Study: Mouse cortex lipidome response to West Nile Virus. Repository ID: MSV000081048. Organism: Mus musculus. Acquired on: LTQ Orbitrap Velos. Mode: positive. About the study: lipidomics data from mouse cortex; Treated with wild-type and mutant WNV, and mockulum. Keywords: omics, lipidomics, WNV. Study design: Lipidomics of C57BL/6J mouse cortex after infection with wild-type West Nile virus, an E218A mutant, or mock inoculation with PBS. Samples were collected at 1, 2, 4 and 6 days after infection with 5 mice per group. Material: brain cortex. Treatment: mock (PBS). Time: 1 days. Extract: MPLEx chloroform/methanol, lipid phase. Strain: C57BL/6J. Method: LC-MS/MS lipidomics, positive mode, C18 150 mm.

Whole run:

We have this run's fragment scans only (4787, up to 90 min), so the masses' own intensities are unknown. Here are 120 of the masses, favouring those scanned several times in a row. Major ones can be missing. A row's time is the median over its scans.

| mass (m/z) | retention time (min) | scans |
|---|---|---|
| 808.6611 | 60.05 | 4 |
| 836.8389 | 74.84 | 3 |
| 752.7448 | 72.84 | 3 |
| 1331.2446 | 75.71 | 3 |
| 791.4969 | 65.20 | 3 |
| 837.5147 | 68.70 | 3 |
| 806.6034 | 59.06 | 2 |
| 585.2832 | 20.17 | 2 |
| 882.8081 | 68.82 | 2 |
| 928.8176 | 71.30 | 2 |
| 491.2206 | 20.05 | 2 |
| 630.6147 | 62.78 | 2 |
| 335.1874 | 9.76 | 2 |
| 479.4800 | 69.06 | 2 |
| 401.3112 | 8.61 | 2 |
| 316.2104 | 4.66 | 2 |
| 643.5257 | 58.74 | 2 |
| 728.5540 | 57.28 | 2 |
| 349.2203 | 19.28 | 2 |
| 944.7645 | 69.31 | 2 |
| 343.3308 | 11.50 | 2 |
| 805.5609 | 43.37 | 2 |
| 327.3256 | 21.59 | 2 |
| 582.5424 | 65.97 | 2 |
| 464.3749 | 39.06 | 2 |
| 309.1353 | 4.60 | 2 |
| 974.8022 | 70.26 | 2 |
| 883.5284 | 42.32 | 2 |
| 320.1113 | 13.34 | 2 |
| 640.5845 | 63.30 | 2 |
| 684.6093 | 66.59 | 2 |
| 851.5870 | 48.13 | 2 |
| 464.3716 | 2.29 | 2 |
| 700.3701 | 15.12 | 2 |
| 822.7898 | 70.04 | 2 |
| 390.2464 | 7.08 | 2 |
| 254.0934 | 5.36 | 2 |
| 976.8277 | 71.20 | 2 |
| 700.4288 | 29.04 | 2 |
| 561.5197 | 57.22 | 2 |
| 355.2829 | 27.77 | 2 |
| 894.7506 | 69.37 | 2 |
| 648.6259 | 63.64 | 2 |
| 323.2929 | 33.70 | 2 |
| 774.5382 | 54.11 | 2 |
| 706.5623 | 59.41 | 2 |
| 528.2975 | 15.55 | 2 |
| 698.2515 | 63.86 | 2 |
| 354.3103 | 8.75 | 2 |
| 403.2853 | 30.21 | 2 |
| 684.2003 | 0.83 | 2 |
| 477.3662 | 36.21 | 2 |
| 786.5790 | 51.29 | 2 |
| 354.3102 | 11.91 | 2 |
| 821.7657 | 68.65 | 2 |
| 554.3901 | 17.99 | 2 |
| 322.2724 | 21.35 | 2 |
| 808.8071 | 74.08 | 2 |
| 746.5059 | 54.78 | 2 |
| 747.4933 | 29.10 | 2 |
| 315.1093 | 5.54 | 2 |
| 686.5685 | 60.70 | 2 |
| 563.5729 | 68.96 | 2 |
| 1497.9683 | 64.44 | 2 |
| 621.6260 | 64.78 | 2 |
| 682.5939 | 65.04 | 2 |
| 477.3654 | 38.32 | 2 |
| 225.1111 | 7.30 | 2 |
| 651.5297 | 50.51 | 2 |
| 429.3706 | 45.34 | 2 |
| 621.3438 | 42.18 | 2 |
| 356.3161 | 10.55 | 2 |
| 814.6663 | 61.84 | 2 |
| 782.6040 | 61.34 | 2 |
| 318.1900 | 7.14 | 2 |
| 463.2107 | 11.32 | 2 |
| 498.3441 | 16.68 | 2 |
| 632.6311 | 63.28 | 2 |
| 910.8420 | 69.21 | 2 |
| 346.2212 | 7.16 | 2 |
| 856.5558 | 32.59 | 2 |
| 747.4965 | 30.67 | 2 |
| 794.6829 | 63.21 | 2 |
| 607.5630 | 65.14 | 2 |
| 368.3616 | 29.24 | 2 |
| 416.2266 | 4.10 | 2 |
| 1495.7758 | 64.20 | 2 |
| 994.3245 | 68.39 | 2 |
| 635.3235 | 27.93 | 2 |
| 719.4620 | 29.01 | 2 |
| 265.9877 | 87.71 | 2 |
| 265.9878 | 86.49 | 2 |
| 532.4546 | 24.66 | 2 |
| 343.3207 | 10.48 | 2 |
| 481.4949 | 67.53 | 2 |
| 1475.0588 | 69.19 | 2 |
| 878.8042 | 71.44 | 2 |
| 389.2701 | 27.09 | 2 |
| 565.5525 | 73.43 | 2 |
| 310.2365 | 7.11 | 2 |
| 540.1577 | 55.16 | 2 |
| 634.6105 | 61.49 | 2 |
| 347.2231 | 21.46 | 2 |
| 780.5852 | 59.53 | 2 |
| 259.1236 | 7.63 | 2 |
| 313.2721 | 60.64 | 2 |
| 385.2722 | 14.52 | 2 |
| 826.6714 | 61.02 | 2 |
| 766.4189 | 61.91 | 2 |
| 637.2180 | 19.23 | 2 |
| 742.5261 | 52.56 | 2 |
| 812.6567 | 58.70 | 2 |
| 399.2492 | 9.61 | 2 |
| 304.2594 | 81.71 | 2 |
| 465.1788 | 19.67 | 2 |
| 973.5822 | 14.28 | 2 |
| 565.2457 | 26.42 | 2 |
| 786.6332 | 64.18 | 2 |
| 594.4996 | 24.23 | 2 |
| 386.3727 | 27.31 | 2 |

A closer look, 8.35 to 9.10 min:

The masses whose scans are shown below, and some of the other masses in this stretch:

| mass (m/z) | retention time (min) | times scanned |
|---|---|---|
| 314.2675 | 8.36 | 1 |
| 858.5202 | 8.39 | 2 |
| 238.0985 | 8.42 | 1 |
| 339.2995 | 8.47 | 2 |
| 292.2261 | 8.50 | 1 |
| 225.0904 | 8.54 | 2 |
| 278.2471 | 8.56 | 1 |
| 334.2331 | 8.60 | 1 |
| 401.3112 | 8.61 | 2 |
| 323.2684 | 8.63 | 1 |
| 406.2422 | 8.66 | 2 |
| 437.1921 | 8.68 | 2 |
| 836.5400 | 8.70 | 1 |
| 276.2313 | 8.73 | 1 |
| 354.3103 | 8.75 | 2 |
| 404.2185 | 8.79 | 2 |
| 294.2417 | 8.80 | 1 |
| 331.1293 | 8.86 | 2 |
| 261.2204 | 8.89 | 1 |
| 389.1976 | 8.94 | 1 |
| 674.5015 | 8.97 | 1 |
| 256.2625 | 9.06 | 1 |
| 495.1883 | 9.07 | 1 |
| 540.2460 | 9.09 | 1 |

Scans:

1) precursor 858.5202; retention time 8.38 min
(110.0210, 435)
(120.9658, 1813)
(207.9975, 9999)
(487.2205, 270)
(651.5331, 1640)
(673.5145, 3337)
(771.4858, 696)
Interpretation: Likely formula C46H78NO10P ([M+Na]+, ion C46H78NNaO10P+).
Peak assignments:
- 207.9975 C3H8NNaO6P+
- 110.0210 C3H5NNaO2+

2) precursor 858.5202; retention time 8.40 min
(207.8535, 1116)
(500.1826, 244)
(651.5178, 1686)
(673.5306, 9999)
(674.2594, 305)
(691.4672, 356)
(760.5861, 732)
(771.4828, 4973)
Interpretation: Likely formula C46H78NO10P ([M+Na]+, ion C46H78NNaO10P+). Class: Glycerophospholipids. This scan alone may not settle the call.

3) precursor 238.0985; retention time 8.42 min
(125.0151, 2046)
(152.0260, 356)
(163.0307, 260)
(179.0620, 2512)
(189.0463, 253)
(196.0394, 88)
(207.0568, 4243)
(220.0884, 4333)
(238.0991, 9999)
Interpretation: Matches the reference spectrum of Ketamine. Formula C13H16ClNO, ion [M+H]+, structure CNC1(c2ccccc2Cl)CCCCC1=O.
Peak assignments:
- 238.0991 C13H17ClNO+ (precursor)
- 220.0884 C13H15ClN+ (H2O lost)
- 207.0568 C12H12ClO+ (CH5N lost)
- 189.0463 C12H10Cl+
- 179.0620 C11H12Cl+ (C2H5NO lost)
- 163.0307 C10H8Cl+ (C3H9NO lost)
- 152.0260 C8H7ClN+ (C5H10O lost)
- 125.0151 C7H6Cl+ chlorobenzyl

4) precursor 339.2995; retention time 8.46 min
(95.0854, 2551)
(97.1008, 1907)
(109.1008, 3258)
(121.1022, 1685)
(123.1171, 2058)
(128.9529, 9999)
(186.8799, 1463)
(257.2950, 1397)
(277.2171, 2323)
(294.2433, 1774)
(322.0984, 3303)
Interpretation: Ion formula probably C20H39N2O2+. This scan alone may not settle the call.

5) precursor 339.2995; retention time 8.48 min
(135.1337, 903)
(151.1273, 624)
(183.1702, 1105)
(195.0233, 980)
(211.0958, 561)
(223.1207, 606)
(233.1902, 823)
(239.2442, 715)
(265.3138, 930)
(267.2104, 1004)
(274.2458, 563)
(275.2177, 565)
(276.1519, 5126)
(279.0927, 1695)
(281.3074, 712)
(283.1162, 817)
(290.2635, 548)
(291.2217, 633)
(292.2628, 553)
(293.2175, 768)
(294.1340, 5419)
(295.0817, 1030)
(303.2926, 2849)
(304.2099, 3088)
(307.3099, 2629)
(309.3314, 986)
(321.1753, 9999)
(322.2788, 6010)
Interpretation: Ion formula probably C20H39N2O2+. This scan alone may not settle the call. Much of the strong signal is not assigned to this ion.

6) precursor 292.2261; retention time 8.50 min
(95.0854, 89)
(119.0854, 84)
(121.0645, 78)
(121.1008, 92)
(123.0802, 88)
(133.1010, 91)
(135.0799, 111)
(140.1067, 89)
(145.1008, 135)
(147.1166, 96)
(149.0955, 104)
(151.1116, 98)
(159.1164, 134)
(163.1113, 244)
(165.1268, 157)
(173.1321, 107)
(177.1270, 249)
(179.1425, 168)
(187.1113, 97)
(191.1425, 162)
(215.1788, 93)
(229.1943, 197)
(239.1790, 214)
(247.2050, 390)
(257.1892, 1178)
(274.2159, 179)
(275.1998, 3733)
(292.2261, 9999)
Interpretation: Ion formula C18H30NO2+; adduct and structure open.
Peak assignments:
- 292.2261 C18H30NO2+ (precursor)
- 275.1998 C18H27O2+ (NH3 lost)
- 274.2159 C18H28NO+ (H2O lost)
- 257.1892 C18H25O+ (H2O + NH3 lost)
- 247.2050 C17H27O+ (CH3NO lost)
- 239.1790 C18H23+ (2 H2O + NH3 lost)
- 229.1943 C17H25+ (CH5NO2 lost)
- 191.1425 C13H19O+
- 179.1425 C12H19O+
- 177.1270 C12H17O+
- 165.1268 C11H17O+
- 163.1113 C11H15O+

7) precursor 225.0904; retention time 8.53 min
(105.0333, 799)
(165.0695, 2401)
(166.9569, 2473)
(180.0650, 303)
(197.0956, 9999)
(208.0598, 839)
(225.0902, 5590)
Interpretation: [M+H-H2O]+ of C15H14O3; best candidate, uncertain: methyl 2-hydroxy-2,2-diphenylacetate, COC(=O)C(O)(c1ccccc1)c1ccccc1.
Structure candidates for C15H14O3 [M+H-H2O]+, most likely first:
- methyl 2-hydroxy-2,2-diphenylacetate, COC(=O)C(O)(c1ccccc1)c1ccccc1 (51%)
- something else (49%)
Peak assignments:
- 225.0902 C15H13O2+ (precursor)
- 197.0956 C14H13O+ (CO lost)
- 165.0695 C13H9+ (C2H4O2 lost)
- 105.0333 C7H5O+

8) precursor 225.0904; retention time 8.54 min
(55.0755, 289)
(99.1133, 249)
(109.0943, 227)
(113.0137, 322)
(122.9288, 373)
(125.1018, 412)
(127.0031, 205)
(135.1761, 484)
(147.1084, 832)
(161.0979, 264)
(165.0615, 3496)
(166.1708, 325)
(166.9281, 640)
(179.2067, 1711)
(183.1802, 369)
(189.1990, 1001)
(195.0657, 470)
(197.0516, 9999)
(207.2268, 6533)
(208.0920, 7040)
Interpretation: Ion formula C15H13O2+; adduct and structure open. This scan alone may not settle the call. Much of the strong signal is not assigned to this ion.

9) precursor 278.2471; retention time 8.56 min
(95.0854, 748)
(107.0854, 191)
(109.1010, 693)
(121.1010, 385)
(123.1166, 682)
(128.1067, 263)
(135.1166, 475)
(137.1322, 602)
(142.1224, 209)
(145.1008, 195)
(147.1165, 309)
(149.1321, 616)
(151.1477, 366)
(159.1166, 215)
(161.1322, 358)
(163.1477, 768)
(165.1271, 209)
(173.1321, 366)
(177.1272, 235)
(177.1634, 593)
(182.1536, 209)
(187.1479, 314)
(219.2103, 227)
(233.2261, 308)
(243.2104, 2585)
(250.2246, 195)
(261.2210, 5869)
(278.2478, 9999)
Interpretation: Ion formula C18H32NO+; adduct and structure open.
Peak assignments:
- 278.2478 C18H32NO+ (precursor)
- 261.2210 C18H29O+ (NH3 lost)
- 243.2104 C18H27+ (H2O + NH3 lost)
- 233.2261 C17H29+ (CH3NO lost)
- 177.1634 C13H21+
- 177.1272 C12H17O+
- 163.1477 C12H19+
- 161.1322 C12H17+
- 151.1477 C11H19+
- 149.1321 C11H17+
- 147.1165 C11H15+
- 137.1322 C10H17+
- 135.1166 C10H15+
- 128.1067 C7H14NO+
- 123.1166 C9H15+
- 121.1010 C9H13+
- 109.1010 C8H13+
- 95.0854 C7H11+

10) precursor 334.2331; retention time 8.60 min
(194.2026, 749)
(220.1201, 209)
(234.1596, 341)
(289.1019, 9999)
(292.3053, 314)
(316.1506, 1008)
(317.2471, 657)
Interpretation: Ion formula C18H33NNaO3+; adduct and structure open. Another ion of the same compound would help confirm this. Much of the strong signal is not assigned to this ion.

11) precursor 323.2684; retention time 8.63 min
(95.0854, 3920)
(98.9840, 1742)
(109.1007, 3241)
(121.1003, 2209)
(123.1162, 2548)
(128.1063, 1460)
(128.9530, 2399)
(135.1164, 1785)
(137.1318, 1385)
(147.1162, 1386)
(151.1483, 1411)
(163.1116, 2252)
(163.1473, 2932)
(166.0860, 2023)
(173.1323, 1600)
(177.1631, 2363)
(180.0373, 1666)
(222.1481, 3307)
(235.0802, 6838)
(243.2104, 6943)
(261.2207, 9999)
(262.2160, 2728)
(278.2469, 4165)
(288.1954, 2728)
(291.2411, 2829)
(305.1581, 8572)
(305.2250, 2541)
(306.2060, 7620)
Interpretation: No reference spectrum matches. No formula scored well. Precursor loses CH3NO to 278.2469. Small ions: 163.1473 C12H19+, 163.1116 C11H15O+, 151.1483 C11H19+, 147.1162 C11H15+, 137.1318 C10H17+, 135.1164 C10H15+, 123.1162 C9H15+, 121.1003 C9H13+, 109.1007 C8H13+, 95.0854 C7H11+.

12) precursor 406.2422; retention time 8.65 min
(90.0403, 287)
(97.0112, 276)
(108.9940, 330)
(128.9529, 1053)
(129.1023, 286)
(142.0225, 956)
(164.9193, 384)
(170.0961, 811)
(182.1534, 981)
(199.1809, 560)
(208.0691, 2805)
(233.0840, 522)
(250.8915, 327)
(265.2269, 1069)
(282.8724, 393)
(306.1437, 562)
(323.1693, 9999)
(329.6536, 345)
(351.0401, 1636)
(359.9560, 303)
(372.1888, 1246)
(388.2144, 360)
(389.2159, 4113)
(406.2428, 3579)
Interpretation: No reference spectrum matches. No formula scored well. Precursor loses NH3 to 389.2159. Small ions: 170.0961 C12H12N+.

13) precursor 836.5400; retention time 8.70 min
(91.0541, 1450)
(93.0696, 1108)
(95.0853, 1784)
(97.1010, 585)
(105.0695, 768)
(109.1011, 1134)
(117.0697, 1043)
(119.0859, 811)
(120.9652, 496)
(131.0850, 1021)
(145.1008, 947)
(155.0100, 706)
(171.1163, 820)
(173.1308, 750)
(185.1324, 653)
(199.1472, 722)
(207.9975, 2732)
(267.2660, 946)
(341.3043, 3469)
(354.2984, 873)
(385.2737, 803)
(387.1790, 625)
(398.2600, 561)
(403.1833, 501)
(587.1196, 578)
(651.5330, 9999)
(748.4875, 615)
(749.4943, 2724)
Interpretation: Fragments are those of a phosphatidylserine. Mass fits PS 40:6, C46H78NO10P, as [M+H]+. Only the total of carbons and double bonds is known.
Peak assignments:
- 748.4875 C42H71NO8P+ (C4H8O2 lost)
- 385.2737 C25H37O3+
- 354.2984 C21H40NO3+
- 341.3043 C21H41O3+
- 199.1472 C15H19+
- 185.1324 C14H17+
- 171.1163 C13H15+
- 155.0100 C3H8O5P+
- 145.1008 C11H13+
- 131.0850 C10H11+
- 119.0859 C9H11+
- 117.0697 C9H9+
- 109.1011 C8H13+
- 105.0695 C8H9+
- 97.1010 C7H13+
- 95.0853 C7H11+
- 93.0696 C7H9+
- 91.0541 C7H7+

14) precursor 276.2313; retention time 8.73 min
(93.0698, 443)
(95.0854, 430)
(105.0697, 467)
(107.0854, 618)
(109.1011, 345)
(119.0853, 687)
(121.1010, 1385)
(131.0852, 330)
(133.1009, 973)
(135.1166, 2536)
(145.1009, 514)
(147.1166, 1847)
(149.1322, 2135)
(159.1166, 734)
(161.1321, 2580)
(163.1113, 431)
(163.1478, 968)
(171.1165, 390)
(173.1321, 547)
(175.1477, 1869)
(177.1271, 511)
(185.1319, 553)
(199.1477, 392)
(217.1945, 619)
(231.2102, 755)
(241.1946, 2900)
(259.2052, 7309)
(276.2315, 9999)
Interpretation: Ion formula C18H30NO+; adduct and structure open.
Peak assignments:
- 276.2315 C18H30NO+ (precursor)
- 259.2052 C18H27O+ (NH3 lost)
- 241.1946 C18H25+ (H2O + NH3 lost)
- 231.2102 C17H27+ (CH3NO lost)
- 217.1945 C16H25+ (C2H5NO lost)
- 199.1477 C15H19+
- 177.1271 C12H17O+ (C6H13N lost)
- 175.1477 C13H19+
- 173.1321 C13H17+
- 163.1478 C12H19+
- 163.1113 C11H15O+
- 161.1321 C12H17+
- 159.1166 C12H15+
- 149.1322 C11H17+
- 147.1166 C11H15+
- 145.1009 C11H13+
- 135.1166 C10H15+
- 133.1009 C10H13+
- 131.0852 C10H11+
- 121.1010 C9H13+
- 119.0853 C9H11+
- 109.1011 C8H13+
- 107.0854 C8H11+
- 105.0697 C8H9+
- 95.0854 C7H11+
- 93.0698 C7H9+

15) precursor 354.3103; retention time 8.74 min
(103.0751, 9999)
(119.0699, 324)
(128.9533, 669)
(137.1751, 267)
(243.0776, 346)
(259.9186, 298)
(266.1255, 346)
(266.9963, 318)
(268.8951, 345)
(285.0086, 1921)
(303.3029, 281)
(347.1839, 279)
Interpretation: Likely siloxane background ion. This scan alone may not settle the call.

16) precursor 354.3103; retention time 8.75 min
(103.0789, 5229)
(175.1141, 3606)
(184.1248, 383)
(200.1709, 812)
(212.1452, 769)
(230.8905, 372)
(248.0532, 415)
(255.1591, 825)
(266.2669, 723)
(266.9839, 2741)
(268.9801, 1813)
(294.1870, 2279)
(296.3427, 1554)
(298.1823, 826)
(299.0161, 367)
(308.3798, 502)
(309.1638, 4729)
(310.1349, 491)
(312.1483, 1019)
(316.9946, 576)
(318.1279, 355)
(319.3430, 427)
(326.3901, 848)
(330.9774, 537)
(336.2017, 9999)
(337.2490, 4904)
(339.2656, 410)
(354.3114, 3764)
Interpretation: Likely siloxane background ion. This scan alone may not settle the call.

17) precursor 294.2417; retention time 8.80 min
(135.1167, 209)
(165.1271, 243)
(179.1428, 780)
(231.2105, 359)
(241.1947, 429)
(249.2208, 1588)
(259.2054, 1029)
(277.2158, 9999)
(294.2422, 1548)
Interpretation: Ion formula C18H32NO2+; adduct and structure open.
Peak assignments:
- 294.2422 C18H32NO2+ (precursor)
- 277.2158 C18H29O2+ (NH3 lost)
- 259.2054 C18H27O+ (H2O + NH3 lost)
- 249.2208 C17H29O+ (CH3NO lost)
- 241.1947 C18H25+ (2 H2O + NH3 lost)
- 179.1428 C12H19O+

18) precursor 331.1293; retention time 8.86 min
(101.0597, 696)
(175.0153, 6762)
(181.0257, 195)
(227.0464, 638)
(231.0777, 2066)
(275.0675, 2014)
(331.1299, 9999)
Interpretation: Ion formula probably C15H24O6P+.
Structure candidates for C15H23O6P [M+H]+, most likely first:
- CCCCOP(=O)(OCC1(CO)COC1)Oc1ccccc1 (in silico) (15%)
- something else (85%)
Peak assignments:
- 331.1299 C15H24O6P+ (precursor)
- 275.0675 C11H16O6P+ (C4H8 lost)
- 231.0777 C10H16O4P+
- 227.0464 C10H12O4P+
- 175.0153 C6H8O4P+
- 101.0597 C5H9O2+

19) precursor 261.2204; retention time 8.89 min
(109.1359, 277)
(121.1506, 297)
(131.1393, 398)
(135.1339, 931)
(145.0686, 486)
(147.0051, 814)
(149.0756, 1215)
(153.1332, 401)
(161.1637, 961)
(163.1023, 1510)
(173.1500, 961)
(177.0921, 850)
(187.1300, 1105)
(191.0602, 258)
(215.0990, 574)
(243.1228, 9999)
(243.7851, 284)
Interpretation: Ion formula C18H29O+; adduct and structure open. This scan alone may not settle the call. Much of the strong signal is not assigned to this ion.

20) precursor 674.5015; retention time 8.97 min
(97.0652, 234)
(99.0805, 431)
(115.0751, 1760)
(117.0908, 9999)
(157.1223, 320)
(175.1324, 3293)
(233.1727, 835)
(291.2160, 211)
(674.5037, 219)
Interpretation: [M+NH4]+ of C33H68O12, probably PPG (11), CC(O)COC(C)COC(C)COC(C)COC(C)COC(C)COC(C)COC(C)COC(C)COC(C)COC(C)CO.
Structure candidates for C33H68O12 [M+NH4]+, most likely first:
- PPG (11), CC(O)COC(C)COC(C)COC(C)COC(C)COC(C)COC(C)COC(C)COC(C)COC(C)COC(C)CO (71%)
- something else (29%)
Peak assignments:
- 674.5037 C33H72NO12+ (precursor)
- 175.1324 C9H19O3+
- 117.0908 C6H13O2+
- 115.0751 C6H11O2+
- 99.0805 C6H11O+

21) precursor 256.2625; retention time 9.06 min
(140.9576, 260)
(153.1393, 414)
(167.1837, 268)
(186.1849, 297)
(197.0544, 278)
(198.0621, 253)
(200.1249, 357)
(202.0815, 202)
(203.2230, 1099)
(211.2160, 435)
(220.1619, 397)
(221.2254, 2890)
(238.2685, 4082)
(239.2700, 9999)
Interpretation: Ion formula probably C16H34NO+. This scan alone may not settle the call. Much of the strong signal is not assigned to this ion.

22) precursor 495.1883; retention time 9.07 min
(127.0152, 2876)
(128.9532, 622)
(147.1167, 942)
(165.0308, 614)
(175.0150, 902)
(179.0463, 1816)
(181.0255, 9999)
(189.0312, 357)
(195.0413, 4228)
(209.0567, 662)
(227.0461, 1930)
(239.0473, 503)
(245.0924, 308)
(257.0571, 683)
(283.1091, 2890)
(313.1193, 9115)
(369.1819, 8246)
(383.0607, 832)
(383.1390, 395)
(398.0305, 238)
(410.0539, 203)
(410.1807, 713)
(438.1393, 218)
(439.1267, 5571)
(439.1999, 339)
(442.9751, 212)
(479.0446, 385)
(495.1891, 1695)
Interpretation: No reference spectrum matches. Tentative formulas, best first: C21H37O9P2+ 0.65. Top candidate: [M+H]+ of C21H36O9P2. If C21H37O9P2+: assigned ions: 439.1267 C17H29O9P2+, 369.1819 C19H30O5P+, 313.1193 C15H22O5P+, 283.1091 C14H20O4P+, 257.0571 C11H14O5P+, 239.0473 C11H12O4P+, 227.0461 C10H12O4P+, 209.0567 C7H14O5P+, 195.0413 C6H12O5P+, 181.0255 C5H10O5P+, 179.0463 C6H12O4P+, 175.0150 C6H8O4P+, 165.0308 C5H10O4P+, 147.1167 C11H15+, 127.0152 C2H8O4P+. Precursor loses C4H8 to 439.1267.

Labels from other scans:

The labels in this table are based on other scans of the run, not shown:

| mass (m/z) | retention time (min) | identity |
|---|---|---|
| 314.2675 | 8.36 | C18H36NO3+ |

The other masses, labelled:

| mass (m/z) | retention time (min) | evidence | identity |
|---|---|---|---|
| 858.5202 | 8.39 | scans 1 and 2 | probably C46H78NO10P [M+Na]+ |
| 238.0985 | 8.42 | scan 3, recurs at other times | putatively Ketamine, C13H16ClNO [M+H]+ (perhaps background, or a peak's tail) |
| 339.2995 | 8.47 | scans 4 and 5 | tentatively C20H39N2O2+ |
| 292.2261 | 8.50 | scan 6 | C18H30NO2+ |
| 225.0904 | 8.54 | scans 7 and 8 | tentatively methyl 2-hydroxy-2,2-diphenylacetate, C15H14O3 [M+H-H2O]+ |
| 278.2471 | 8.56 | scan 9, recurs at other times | C18H32NO+ (perhaps background, or a peak's tail) |
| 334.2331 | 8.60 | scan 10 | probably C18H33NNaO3+ (the spectrum may be mixed) |
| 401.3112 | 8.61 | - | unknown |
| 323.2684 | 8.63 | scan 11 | unknown |
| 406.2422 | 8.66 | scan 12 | unknown |
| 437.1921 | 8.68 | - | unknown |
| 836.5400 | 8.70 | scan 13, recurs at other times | PS 40:6, C46H78NO10P [M+H]+ (perhaps background, or a peak's tail) |
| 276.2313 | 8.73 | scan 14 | C18H30NO+ |
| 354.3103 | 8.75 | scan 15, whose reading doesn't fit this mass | unknown |
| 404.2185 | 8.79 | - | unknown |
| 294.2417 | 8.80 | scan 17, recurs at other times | C18H32NO2+ (perhaps background, or a peak's tail) |
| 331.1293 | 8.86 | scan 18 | tentatively C15H24O6P+ |
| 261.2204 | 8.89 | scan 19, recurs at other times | probably C18H29O+ (the spectrum may be mixed) (perhaps background, or a peak's tail) |
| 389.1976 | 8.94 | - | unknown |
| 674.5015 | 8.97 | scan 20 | likely PPG (11), C33H68O12 [M+NH4]+, usually a lab contaminant |
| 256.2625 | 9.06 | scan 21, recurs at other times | tentatively C16H34NO+ (the spectrum may be mixed) (perhaps background, or a peak's tail) |
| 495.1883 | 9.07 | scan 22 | unknown |
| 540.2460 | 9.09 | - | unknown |